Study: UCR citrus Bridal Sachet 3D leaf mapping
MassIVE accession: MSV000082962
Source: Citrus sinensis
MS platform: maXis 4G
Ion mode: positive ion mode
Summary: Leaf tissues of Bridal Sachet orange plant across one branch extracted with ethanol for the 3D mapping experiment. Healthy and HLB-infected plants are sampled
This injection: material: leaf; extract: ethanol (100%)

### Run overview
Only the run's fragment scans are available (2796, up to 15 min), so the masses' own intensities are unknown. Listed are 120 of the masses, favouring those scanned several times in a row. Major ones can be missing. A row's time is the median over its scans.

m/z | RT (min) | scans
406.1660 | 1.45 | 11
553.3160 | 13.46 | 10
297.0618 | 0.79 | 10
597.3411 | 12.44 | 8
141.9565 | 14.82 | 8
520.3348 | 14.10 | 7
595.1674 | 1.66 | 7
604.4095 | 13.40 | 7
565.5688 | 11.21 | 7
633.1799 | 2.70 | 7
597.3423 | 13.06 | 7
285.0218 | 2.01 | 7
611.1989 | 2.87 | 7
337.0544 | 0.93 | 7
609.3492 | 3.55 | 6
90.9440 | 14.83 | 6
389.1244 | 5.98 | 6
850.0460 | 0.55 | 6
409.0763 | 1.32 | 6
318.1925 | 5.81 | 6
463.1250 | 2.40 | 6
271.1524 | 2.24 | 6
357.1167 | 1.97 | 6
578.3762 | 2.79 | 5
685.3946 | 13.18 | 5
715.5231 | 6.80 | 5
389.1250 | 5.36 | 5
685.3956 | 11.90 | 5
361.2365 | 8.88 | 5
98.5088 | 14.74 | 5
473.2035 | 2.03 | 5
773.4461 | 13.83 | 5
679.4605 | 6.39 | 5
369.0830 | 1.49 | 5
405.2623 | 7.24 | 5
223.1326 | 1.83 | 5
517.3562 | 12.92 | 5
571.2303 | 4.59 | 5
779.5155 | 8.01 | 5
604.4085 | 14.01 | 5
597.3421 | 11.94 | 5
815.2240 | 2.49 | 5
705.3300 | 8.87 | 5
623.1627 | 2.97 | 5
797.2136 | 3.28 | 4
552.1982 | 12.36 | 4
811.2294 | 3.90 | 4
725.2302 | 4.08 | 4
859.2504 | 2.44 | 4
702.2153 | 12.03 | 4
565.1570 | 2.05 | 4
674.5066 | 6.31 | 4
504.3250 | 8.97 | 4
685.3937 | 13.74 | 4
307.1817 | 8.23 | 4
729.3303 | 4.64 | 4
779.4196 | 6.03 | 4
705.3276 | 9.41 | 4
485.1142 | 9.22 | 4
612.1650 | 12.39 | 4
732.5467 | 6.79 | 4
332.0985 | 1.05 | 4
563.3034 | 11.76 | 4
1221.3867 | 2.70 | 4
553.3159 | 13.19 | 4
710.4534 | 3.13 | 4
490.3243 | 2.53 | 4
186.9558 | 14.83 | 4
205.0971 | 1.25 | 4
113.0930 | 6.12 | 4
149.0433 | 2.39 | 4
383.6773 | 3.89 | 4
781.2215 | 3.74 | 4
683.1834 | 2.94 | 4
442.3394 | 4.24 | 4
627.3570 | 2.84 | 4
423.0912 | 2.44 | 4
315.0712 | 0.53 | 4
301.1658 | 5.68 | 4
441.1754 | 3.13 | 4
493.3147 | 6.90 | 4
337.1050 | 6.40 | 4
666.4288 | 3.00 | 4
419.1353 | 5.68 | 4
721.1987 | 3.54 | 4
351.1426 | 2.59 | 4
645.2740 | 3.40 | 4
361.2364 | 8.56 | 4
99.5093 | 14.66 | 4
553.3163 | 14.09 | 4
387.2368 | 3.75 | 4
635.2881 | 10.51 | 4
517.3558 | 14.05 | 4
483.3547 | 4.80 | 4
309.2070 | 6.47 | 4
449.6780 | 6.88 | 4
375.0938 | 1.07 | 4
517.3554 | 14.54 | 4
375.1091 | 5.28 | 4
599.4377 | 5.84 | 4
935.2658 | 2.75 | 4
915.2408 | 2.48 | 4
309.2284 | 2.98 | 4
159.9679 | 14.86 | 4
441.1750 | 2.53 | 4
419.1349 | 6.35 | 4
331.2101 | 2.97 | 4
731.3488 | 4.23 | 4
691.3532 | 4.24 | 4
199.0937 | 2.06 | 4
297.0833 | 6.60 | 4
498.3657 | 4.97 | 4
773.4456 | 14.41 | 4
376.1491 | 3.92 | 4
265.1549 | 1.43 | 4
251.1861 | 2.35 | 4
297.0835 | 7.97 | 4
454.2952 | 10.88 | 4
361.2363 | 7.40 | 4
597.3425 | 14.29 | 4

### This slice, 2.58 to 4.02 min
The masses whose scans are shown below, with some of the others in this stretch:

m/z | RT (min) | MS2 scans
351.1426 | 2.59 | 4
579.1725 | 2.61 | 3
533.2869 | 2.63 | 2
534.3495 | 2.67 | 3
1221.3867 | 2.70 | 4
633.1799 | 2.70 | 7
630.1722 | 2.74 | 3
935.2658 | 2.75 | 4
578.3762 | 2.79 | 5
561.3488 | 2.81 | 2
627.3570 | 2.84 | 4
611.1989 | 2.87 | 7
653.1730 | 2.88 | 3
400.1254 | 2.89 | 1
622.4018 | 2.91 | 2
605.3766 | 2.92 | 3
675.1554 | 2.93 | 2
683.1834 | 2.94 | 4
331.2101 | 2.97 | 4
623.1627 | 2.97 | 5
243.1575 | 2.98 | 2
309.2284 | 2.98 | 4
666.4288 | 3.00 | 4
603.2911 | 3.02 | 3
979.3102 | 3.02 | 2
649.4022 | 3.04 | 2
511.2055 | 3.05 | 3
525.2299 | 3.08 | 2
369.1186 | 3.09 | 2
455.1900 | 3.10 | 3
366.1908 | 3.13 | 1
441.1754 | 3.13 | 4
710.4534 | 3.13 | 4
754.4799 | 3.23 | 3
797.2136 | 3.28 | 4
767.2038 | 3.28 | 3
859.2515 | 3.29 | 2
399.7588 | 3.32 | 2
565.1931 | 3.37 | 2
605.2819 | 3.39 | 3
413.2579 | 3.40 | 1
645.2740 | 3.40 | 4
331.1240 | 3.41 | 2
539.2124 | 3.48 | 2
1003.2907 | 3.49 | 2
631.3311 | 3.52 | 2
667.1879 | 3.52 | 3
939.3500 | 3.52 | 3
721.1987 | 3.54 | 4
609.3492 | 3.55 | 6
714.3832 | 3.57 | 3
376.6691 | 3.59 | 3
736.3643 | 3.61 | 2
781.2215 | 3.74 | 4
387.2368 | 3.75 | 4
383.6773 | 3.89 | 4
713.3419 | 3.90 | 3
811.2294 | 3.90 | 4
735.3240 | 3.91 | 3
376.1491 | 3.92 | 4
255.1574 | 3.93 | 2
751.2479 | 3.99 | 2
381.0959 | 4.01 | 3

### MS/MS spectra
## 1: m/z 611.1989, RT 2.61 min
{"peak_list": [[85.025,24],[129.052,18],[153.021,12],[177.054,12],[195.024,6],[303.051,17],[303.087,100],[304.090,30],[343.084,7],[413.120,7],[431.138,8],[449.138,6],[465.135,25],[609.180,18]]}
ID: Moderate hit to Hesperidin, COc1ccc(C2CC(=O)c3c(O)cc(OC4OC(COC5OC(C)C(O)C(O)C5O)C(O)C(O)C4O)cc3O2)cc1O; C28H34O15 as [M+H]+. The formula is firmer than the structure. The isomer Neohesperidin (COc1ccc(C2CC(=O)c3c(O)cc(OC4OC(CO)C(O)C(O)C4OC4OC(C)C(O)C(O)C4O)cc3O2)cc1O) fits about as well. Class: Phenylpropanoids and polyketides > Flavonoids.
Peaks:
- m/z 465.135 C22H25O11+
- m/z 431.138 C15H27O14+
- m/z 413.120 C22H21O8+
- m/z 303.087 C16H15O6+
- m/z 177.054 C10H9O3+

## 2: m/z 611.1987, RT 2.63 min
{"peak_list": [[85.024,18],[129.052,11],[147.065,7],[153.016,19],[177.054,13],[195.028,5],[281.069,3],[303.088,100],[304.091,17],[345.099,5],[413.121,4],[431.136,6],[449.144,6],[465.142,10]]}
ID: Composition C28H35O15+; not identified further. Class: Flavonoids.
Peaks:
- m/z 465.142 C22H25O11+
- m/z 449.144 C22H25O10+
- m/z 345.099 C11H21O12+
- m/z 303.088 C16H15O6+
- m/z 195.028 C9H7O5+
- m/z 177.054 C10H9O3+
- m/z 153.016 C7H5O4+
- m/z 147.065 C6H11O4+

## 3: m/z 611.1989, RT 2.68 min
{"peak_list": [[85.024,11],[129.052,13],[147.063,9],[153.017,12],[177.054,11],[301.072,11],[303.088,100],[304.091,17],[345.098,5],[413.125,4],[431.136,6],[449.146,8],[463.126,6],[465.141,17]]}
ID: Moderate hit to Hesperidin, COc1ccc(C2CC(=O)c3c(O)cc(OC4OC(COC5OC(C)C(O)C(O)C5O)C(O)C(O)C4O)cc3O2)cc1O; C28H34O15 as [M+H]+. The formula is firmer than the structure. The spectrum does not separate it from 7-[(2-O-alpha-L-Rhamnopyranosyl-beta-D-glucopyranosyl)oxy]-4',5-dihydroxy-3'-methoxyflavanone (COc1cc(C2CC(=O)c3c(O)cc(OC4OC(CO)C(O)C(O)C4OC4OC(C)C(O)C(O)C4O)cc3O2)ccc1O). Belongs to Phenylpropanoids and polyketides / Flavonoids.
Peaks:
- m/z 465.141 C22H25O11+
- m/z 303.088 C16H15O6+
- m/z 177.054 C10H9O3+
- m/z 153.017 C7H5O4+
- m/z 147.063 C6H11O4+

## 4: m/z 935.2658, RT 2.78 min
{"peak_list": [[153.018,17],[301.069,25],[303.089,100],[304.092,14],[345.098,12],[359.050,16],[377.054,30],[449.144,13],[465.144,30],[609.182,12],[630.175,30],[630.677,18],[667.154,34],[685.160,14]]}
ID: C39H51O26+; most likely C39H50O26 as [M+H]+. No structure assigned.
Peaks:
- m/z 377.054 C10H17O15+
- m/z 303.089 C9H19O11+
- m/z 301.069 C16H13O6+
- m/z 153.018 C7H5O4+

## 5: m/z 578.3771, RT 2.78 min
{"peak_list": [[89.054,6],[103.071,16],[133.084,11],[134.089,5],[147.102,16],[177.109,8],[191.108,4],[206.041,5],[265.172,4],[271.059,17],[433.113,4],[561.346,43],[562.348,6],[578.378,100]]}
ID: Composition C25H56NO13+; not identified further. A better scan would help confirm this.

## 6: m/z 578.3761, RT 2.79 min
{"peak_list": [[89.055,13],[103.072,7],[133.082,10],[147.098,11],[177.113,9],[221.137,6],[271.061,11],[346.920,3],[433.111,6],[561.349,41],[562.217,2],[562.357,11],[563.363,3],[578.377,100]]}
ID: Composition C25H56NO13+; not identified further.

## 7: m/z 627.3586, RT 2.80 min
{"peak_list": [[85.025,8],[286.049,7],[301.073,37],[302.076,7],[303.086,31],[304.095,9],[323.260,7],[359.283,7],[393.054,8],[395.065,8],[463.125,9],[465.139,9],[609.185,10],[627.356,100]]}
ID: Ion formula probably C27H56NaO14+. This ion alone may not settle the call.

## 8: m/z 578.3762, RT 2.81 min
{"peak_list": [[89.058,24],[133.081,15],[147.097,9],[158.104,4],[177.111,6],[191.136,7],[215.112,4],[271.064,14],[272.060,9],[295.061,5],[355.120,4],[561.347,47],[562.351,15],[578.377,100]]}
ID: C25H56NO13+; most likely C25H52O13 as [M+NH4]+. No structure assigned. Class: Organooxygen compounds. A better scan would help confirm this.
Candidates for C25H52O13 [M+NH4]+, with the chance of each:
- COCCOCCOCCOCCOCCOCCOCCOCCOCCOCCOCCOCCO, p=0.47
- something else, p=0.53
Peaks:
- m/z 578.377 precursor
- m/z 561.347 C25H53O13+ (loss of NH3)
- m/z 272.060 C7H14NO10+
- m/z 271.064 C8H15O10+
- m/z 177.111 C8H17O4+
- m/z 89.058 C4H9O2+

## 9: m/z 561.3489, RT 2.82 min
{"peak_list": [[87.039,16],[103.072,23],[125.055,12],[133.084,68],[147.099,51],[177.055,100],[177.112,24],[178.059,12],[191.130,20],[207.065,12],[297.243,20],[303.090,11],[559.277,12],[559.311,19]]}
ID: Elutes with scan 8, and together they fit one molecule, C25H52O13, as [M+NH4]+ there and [M+H]+ here. So this ion is probably C25H53O13+.

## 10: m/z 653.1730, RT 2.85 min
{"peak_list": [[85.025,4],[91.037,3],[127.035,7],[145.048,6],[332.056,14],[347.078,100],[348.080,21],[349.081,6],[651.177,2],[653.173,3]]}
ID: Composition C29H33O17+; not identified further.
Peaks:
- m/z 653.173 precursor
- m/z 145.048 C6H9O4+

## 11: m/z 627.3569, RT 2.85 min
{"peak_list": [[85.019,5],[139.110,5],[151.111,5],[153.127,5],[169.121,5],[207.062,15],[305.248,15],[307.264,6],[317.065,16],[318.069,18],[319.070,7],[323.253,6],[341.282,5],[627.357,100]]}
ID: Ion formula probably C27H56NaO14+. This ion alone may not settle the call.
Peaks:
- m/z 627.357 precursor
- m/z 323.253 C18H36NaO3+
- m/z 307.264 C20H35O2+
- m/z 305.248 C20H33O2+
- m/z 153.127 C10H17O+
- m/z 151.111 C10H15O+

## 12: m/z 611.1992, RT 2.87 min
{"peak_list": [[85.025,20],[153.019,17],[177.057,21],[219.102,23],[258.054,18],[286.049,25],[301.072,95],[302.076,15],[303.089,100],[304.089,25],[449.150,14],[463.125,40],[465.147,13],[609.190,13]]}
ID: Likely Hesperidin, COc1ccc(C2CC(=O)c3c(O)cc(OC4OC(COC5OC(C)C(O)C(O)C5O)C(O)C(O)C4O)cc3O2)cc1O or a close isomer (C28H34O15, [M+H]+). Class: Flavonoids.
Candidates for C28H34O15 [M+H]+, with the chance of each:
- Hesperidin, COc1ccc(C2CC(=O)c3c(O)cc(OC4OC(COC5OC(C)C(O)C(O)C5O)C(O)C(O)C4O)cc3O2)cc1O, p=0.34
- Neohesperidin, COc1ccc(C2CC(=O)c3c(O)cc(OC4OC(CO)C(O)C(O)C4OC4OC(C)C(O)C(O)C4O)cc3O2)cc1O, p=0.04
- Clematin, COc1cc(C2CC(=O)c3c(O)cc(OC4OC(COC5OC(C)C(O)C(O)C5O)C(O)C(O)C4O)cc3O2)ccc1O, p=0.04
- COc1ccc(C=CC(=O)c2c(O)cc(OC3OC(CO)C(O)C(O)C3OC3OC(C)C(O)C(O)C3O)cc2O)cc1O, p=0.04
- something else, p=0.54
Peaks:
- m/z 463.125 C22H23O11+
- m/z 303.089 C9H19O11+
- m/z 301.072 C16H13O6+
- m/z 219.102 C13H15O3+

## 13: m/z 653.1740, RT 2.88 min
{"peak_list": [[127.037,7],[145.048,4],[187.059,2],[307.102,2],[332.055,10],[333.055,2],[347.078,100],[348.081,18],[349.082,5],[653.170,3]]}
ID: Composition C29H33O17+; not identified further.
Peaks:
- m/z 653.170 precursor
- m/z 127.037 C6H7O3+

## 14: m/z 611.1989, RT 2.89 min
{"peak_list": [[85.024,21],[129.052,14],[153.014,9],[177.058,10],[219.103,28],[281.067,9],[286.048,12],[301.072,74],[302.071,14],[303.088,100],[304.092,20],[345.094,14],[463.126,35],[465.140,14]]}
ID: Likely Hesperidin, COc1ccc(C2CC(=O)c3c(O)cc(OC4OC(COC5OC(C)C(O)C(O)C5O)C(O)C(O)C4O)cc3O2)cc1O or a close isomer (C28H34O15, [M+H]+). Class: Flavonoids.
Candidates for C28H34O15 [M+H]+, with the chance of each:
- Hesperidin, COc1ccc(C2CC(=O)c3c(O)cc(OC4OC(COC5OC(C)C(O)C(O)C5O)C(O)C(O)C4O)cc3O2)cc1O, p=0.33
- Neohesperidin, COc1ccc(C2CC(=O)c3c(O)cc(OC4OC(CO)C(O)C(O)C4OC4OC(C)C(O)C(O)C4O)cc3O2)cc1O, p=0.04
- Clematin, COc1cc(C2CC(=O)c3c(O)cc(OC4OC(COC5OC(C)C(O)C(O)C5O)C(O)C(O)C4O)cc3O2)ccc1O, p=0.04
- COc1ccc(C=CC(=O)c2c(O)cc(OC3OC(CO)C(O)C(O)C3OC3OC(C)C(O)C(O)C3O)cc2O)cc1O, p=0.04
- something else, p=0.55
Peaks:
- m/z 465.140 C22H25O11+
- m/z 463.126 C22H23O11+
- m/z 345.094 C18H17O7+
- m/z 301.072 C16H13O6+
- m/z 281.067 C13H13O7+

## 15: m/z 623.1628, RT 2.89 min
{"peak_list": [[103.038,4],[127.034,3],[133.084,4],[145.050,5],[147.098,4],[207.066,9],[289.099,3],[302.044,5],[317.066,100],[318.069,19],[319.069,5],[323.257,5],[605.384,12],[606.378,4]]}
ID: C28H31O16+; most likely C28H30O16 as [M+H]+. No structure assigned. A better scan would help confirm this.
Peaks:
- m/z 317.066 C16H13O7+
- m/z 207.066 C11H11O4+
- m/z 145.050 C6H9O4+
- m/z 103.038 C4H7O3+

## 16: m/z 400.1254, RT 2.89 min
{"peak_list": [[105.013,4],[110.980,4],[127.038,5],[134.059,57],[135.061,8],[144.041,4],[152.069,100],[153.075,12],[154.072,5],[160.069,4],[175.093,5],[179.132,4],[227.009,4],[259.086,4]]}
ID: C17H22NO10+; most likely C17H21NO10 as [M+H]+. No structure assigned.
Candidates for C17H21NO10 [M+H]+, with the chance of each:
- CNc1ccccc1C(=O)OC1OC(COC(=O)CC(=O)O)C(O)C(O)C1O (in silico), p=0.14
- something else, p=0.86
Peaks:
- m/z 152.069 C8H10NO2+
- m/z 134.059 C8H8NO+
- m/z 127.038 C6H7O3+

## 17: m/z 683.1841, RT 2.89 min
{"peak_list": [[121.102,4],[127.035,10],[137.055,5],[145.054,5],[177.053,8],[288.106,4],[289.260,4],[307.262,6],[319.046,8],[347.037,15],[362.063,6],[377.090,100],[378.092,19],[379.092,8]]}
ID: C30H35O18+; most likely C30H34O18 as [M+H]+. No structure assigned.
Peaks:
- m/z 377.090 C11H21O14+
- m/z 347.037 C16H11O9+
- m/z 319.046 C15H11O8+
- m/z 177.053 C10H9O3+
- m/z 121.102 C9H13+

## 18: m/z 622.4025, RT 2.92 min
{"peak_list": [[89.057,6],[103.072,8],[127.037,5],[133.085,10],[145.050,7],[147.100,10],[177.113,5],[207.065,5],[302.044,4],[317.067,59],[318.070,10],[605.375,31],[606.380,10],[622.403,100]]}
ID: Ion formula probably C27H60NO14+.

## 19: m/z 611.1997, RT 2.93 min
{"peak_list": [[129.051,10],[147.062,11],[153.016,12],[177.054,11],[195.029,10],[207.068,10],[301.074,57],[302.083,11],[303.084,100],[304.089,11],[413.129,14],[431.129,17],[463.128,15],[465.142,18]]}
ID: Likely Hesperidin, COc1ccc(C2CC(=O)c3c(O)cc(OC4OC(COC5OC(C)C(O)C(O)C5O)C(O)C(O)C4O)cc3O2)cc1O or a close isomer (C28H34O15, [M+H]+).
Candidates for C28H34O15 [M+H]+, with the chance of each:
- Hesperidin, COc1ccc(C2CC(=O)c3c(O)cc(OC4OC(COC5OC(C)C(O)C(O)C5O)C(O)C(O)C4O)cc3O2)cc1O, p=0.32
- Neohesperidin, COc1ccc(C2CC(=O)c3c(O)cc(OC4OC(CO)C(O)C(O)C4OC4OC(C)C(O)C(O)C4O)cc3O2)cc1O, p=0.04
- Clematin, COc1cc(C2CC(=O)c3c(O)cc(OC4OC(COC5OC(C)C(O)C(O)C5O)C(O)C(O)C4O)cc3O2)ccc1O, p=0.04
- COc1ccc(C=CC(=O)c2c(O)cc(OC3OC(CO)C(O)C(O)C3OC3OC(C)C(O)C(O)C3O)cc2O)cc1O, p=0.04
- something else, p=0.56
Peaks:
- m/z 431.129 C22H23O9+
- m/z 413.129 C15H25O13+
- m/z 303.084 C16H15O6+
- m/z 301.074 C9H17O11+
- m/z 195.029 C9H7O5+
- m/z 177.054 C10H9O3+
- m/z 153.016 C7H5O4+

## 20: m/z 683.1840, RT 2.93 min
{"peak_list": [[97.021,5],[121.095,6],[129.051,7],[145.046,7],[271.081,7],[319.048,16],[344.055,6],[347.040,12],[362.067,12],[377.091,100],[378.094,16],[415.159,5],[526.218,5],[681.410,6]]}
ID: C30H35O18+; most likely C30H34O18 as [M+H]+. No structure assigned.
Peaks:
- m/z 415.159 C19H27O10+
- m/z 377.091 C11H21O14+
- m/z 347.040 C16H11O9+
- m/z 319.048 C8H15O13+
- m/z 271.081 C12H15O7+

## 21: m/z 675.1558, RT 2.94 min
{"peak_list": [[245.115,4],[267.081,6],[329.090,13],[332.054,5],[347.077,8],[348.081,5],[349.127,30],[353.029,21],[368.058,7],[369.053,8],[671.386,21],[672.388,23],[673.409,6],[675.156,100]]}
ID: Ion formula probably C29H32NaO17+. A better scan would help confirm this.
Peaks:
- m/z 675.156 precursor
- m/z 347.077 C17H15O8+

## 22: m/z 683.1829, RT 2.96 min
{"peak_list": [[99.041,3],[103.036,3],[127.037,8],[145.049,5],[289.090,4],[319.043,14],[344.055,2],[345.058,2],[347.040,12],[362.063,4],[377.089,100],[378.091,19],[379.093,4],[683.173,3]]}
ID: C30H35O18+; most likely C30H34O18 as [M+H]+. No structure assigned.
Peaks:
- m/z 683.173 precursor
- m/z 347.040 C16H11O9+
- m/z 319.043 C15H11O8+
- m/z 145.049 C6H9O4+
- m/z 127.037 C6H7O3+

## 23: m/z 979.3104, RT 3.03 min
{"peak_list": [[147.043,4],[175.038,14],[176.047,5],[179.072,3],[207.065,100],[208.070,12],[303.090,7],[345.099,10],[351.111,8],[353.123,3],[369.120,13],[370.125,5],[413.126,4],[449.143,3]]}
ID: Composition C45H55O24+; not identified further.
Peaks:
- m/z 413.126 C15H25O13+
- m/z 369.120 C17H21O9+
- m/z 351.111 C10H23O13+
- m/z 345.099 C11H21O12+
- m/z 303.090 C9H19O11+
- m/z 207.065 C11H11O4+
- m/z 175.038 C10H7O3+
- m/z 147.043 C9H7O2+

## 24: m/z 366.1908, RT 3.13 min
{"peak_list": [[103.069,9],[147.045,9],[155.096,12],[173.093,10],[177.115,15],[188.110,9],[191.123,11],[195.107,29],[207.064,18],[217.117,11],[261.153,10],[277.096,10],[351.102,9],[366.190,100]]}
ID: No formula scored well. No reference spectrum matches.

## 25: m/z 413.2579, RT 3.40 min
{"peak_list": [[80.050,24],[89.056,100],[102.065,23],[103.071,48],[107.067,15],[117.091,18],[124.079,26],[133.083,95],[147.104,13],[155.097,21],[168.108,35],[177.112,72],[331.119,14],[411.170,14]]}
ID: Fragments with one fitting formula: 102.065 C3H8N3O+, 80.050 C5H6N+. No formula scored well. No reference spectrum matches.

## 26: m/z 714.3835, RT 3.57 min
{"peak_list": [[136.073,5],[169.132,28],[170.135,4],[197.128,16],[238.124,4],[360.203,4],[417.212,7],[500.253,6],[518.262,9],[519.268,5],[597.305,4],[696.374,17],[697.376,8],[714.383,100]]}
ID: C35H52N7O9+; most likely C35H51N7O9 as [M+H]+. No structure assigned. Class: Carboxylic acids and derivatives.
Candidates for C35H51N7O9 [M+H]+, with the chance of each:
- CC(C)C1NC(=O)C2CCCN2C(=O)C(C(C)C)NC(=O)C2CCCN2C(=O)C(C(C)O)NC(=O)CNC(=O)C(Cc2ccc(O)cc2)NC1=O (in silico), p=0.21
- something else, p=0.79
Peaks:
- m/z 714.383 precursor
- m/z 696.374 C35H50N7O8+ (loss of H2O)
- m/z 197.128 C10H17N2O2+
- m/z 169.132 C9H17N2O+

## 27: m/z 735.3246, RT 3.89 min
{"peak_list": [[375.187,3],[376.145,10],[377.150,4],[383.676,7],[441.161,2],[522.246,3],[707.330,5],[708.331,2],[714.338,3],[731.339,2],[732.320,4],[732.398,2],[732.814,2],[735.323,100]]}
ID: Tentatively Citrusin II, CC1NC(=O)C2CCCN2C(=O)CNC(=O)CNC(=O)C(Cc2c[nH]c3ccccc23)NC(=O)C(Cc2ccccc2)NC(=O)C2CCCN2C1=O or a related isomer (C37H44N8O7, [M+Na]+). A better scan would help confirm this.
Peaks:
- m/z 735.323 precursor
- m/z 707.330 C36H44N8NaO6+ (loss of CO)

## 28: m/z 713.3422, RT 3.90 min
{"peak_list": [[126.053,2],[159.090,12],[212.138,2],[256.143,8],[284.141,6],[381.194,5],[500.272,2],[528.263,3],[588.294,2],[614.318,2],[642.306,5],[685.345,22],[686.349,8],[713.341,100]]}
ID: Comes out with scan 27, and the two masses fit one molecule, C37H44N8O7, as [M+Na]+ there and [M+H]+ here. The ion is then C37H45N8O7+.
Candidates for C37H44N8O7 [M+H]+, with the chance of each:
- CC1NC(=O)CNC(=O)CNC(=O)C(Cc2ccccc2)NC(=O)C(Cc2c[nH]c3ccccc23)NC(=O)C2CCCN2C(=O)C2CCCN2C1=O (in silico), p=0.21
- something else, p=0.79
Peaks:
- m/z 713.341 precursor
- m/z 685.345 C36H45N8O6+ (loss of CO)
- m/z 642.306 C34H40N7O6+ (loss of C3H5NO)
- m/z 284.141 C21H18N+
- m/z 256.143 C15H18N3O+
- m/z 212.138 C10H18N3O2+
- m/z 159.090 C10H11N2+

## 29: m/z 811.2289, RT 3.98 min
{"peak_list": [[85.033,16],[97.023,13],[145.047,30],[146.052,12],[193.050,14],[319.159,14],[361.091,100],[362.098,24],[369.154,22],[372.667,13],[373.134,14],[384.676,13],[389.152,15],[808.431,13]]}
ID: Ion formula probably C36H43O21+. A better scan would help confirm this.
Peaks:
- m/z 389.152 C28H21O2+
- m/z 373.134 C13H25O12+
- m/z 369.154 C18H25O8+
- m/z 361.091 C18H17O8+
- m/z 193.050 C10H9O4+

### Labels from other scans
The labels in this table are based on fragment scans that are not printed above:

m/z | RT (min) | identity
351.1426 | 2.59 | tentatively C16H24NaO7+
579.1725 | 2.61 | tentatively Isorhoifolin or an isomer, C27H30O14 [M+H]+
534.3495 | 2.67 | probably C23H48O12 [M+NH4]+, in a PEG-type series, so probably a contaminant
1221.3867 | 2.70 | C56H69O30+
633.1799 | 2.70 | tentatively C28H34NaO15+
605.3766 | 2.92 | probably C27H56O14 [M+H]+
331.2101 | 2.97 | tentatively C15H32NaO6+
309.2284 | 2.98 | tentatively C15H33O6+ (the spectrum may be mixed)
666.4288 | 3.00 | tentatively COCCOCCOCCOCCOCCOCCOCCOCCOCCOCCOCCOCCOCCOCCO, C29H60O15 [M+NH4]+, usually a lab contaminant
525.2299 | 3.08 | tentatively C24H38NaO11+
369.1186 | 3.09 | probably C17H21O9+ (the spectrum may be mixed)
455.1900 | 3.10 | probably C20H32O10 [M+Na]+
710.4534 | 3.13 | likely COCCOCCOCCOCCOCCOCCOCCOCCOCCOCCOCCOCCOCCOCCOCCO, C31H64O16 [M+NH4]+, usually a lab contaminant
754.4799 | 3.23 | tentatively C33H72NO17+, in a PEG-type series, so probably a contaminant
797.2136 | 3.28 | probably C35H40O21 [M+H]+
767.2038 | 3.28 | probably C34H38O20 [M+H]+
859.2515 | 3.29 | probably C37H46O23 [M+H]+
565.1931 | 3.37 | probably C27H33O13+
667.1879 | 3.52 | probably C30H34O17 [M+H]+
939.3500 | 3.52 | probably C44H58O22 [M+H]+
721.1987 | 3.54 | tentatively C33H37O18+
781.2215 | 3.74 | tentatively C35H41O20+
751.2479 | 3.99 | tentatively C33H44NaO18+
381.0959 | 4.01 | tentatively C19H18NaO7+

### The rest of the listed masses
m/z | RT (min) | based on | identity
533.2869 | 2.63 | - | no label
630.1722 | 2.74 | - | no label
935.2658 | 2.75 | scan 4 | probably C39H50O26 [M+H]+
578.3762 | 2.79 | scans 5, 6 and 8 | probably C25H52O13 [M+NH4]+, in a PEG-type series, so probably a contaminant
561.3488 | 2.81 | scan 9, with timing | probably [M+H]+ of the molecule that gives 578.3762 (C25H52O13), in a PEG-type series, so probably a contaminant
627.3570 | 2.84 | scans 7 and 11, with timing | probably [M+Na]+ of the molecule that gives 605.3766 (C27H56O14)
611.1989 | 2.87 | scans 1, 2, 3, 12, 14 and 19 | likely Hesperidin or an isomer, C28H34O15 [M+H]+
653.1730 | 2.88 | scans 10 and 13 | C29H33O17+
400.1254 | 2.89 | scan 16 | probably C17H21NO10 [M+H]+
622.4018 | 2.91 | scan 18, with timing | probably [M+NH4]+ of the molecule that gives 605.3766 (C27H56O14)
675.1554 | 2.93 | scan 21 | tentatively C29H32NaO17+
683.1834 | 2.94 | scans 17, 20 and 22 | probably C30H34O18 [M+H]+
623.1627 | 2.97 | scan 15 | probably C28H30O16 [M+H]+
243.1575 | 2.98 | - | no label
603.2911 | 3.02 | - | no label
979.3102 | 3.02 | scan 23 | C45H55O24+
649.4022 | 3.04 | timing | probably [M+H]+ of the molecule that gives 666.4288 (tentatively COCCOCCOCCOCCOCCOCCOCCOCCOCCOCCOCCOCCOCCOCCO), usually a lab contaminant
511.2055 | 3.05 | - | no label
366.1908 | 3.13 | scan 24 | no label
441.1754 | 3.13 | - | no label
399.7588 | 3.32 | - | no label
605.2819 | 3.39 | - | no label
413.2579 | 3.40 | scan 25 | no label
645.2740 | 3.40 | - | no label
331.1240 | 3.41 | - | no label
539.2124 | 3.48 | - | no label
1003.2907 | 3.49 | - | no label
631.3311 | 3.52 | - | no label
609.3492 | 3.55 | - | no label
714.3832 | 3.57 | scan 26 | probably C35H51N7O9 [M+H]+
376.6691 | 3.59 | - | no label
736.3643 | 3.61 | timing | probably [M+Na]+ of the molecule that gives 714.3832 (C35H51N7O9)
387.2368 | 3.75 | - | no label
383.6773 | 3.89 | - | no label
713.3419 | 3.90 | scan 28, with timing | probably [M+H]+ of the molecule that gives 735.3240 (tentatively Citrusin II or an isomer)
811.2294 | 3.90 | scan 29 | tentatively C36H43O21+
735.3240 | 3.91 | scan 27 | tentatively Citrusin II or an isomer, C37H44N8O7 [M+Na]+
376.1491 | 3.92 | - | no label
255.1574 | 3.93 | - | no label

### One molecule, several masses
- At 2.79 min, 2 masses probably come from one molecule, C25H52O13, in a PEG-type series, so probably a contaminant: 578.3762 [M+NH4]+ and 561.3488 [M+H]+.
- At 2.92 min, 3 masses probably come from one molecule, C27H56O14: 605.3766 [M+H]+, 627.3570 [M+Na]+ and 622.4018 [M+NH4]+.
- At 3.00 min, 2 masses probably come from one molecule, tentatively COCCOCCOCCOCCOCCOCCOCCOCCOCCOCCOCCOCCOCCOCCO (C29H60O15), usually a lab contaminant: 666.4288 [M+NH4]+ and 649.4022 [M+H]+.
- At 3.57 min, 2 masses probably come from one molecule, C35H51N7O9: 714.3832 [M+H]+ and 736.3643 [M+Na]+.
- At 3.91 min, 2 masses probably come from one molecule, tentatively Citrusin II or an isomer (C37H44N8O7): 735.3240 [M+Na]+ and 713.3419 [M+H]+.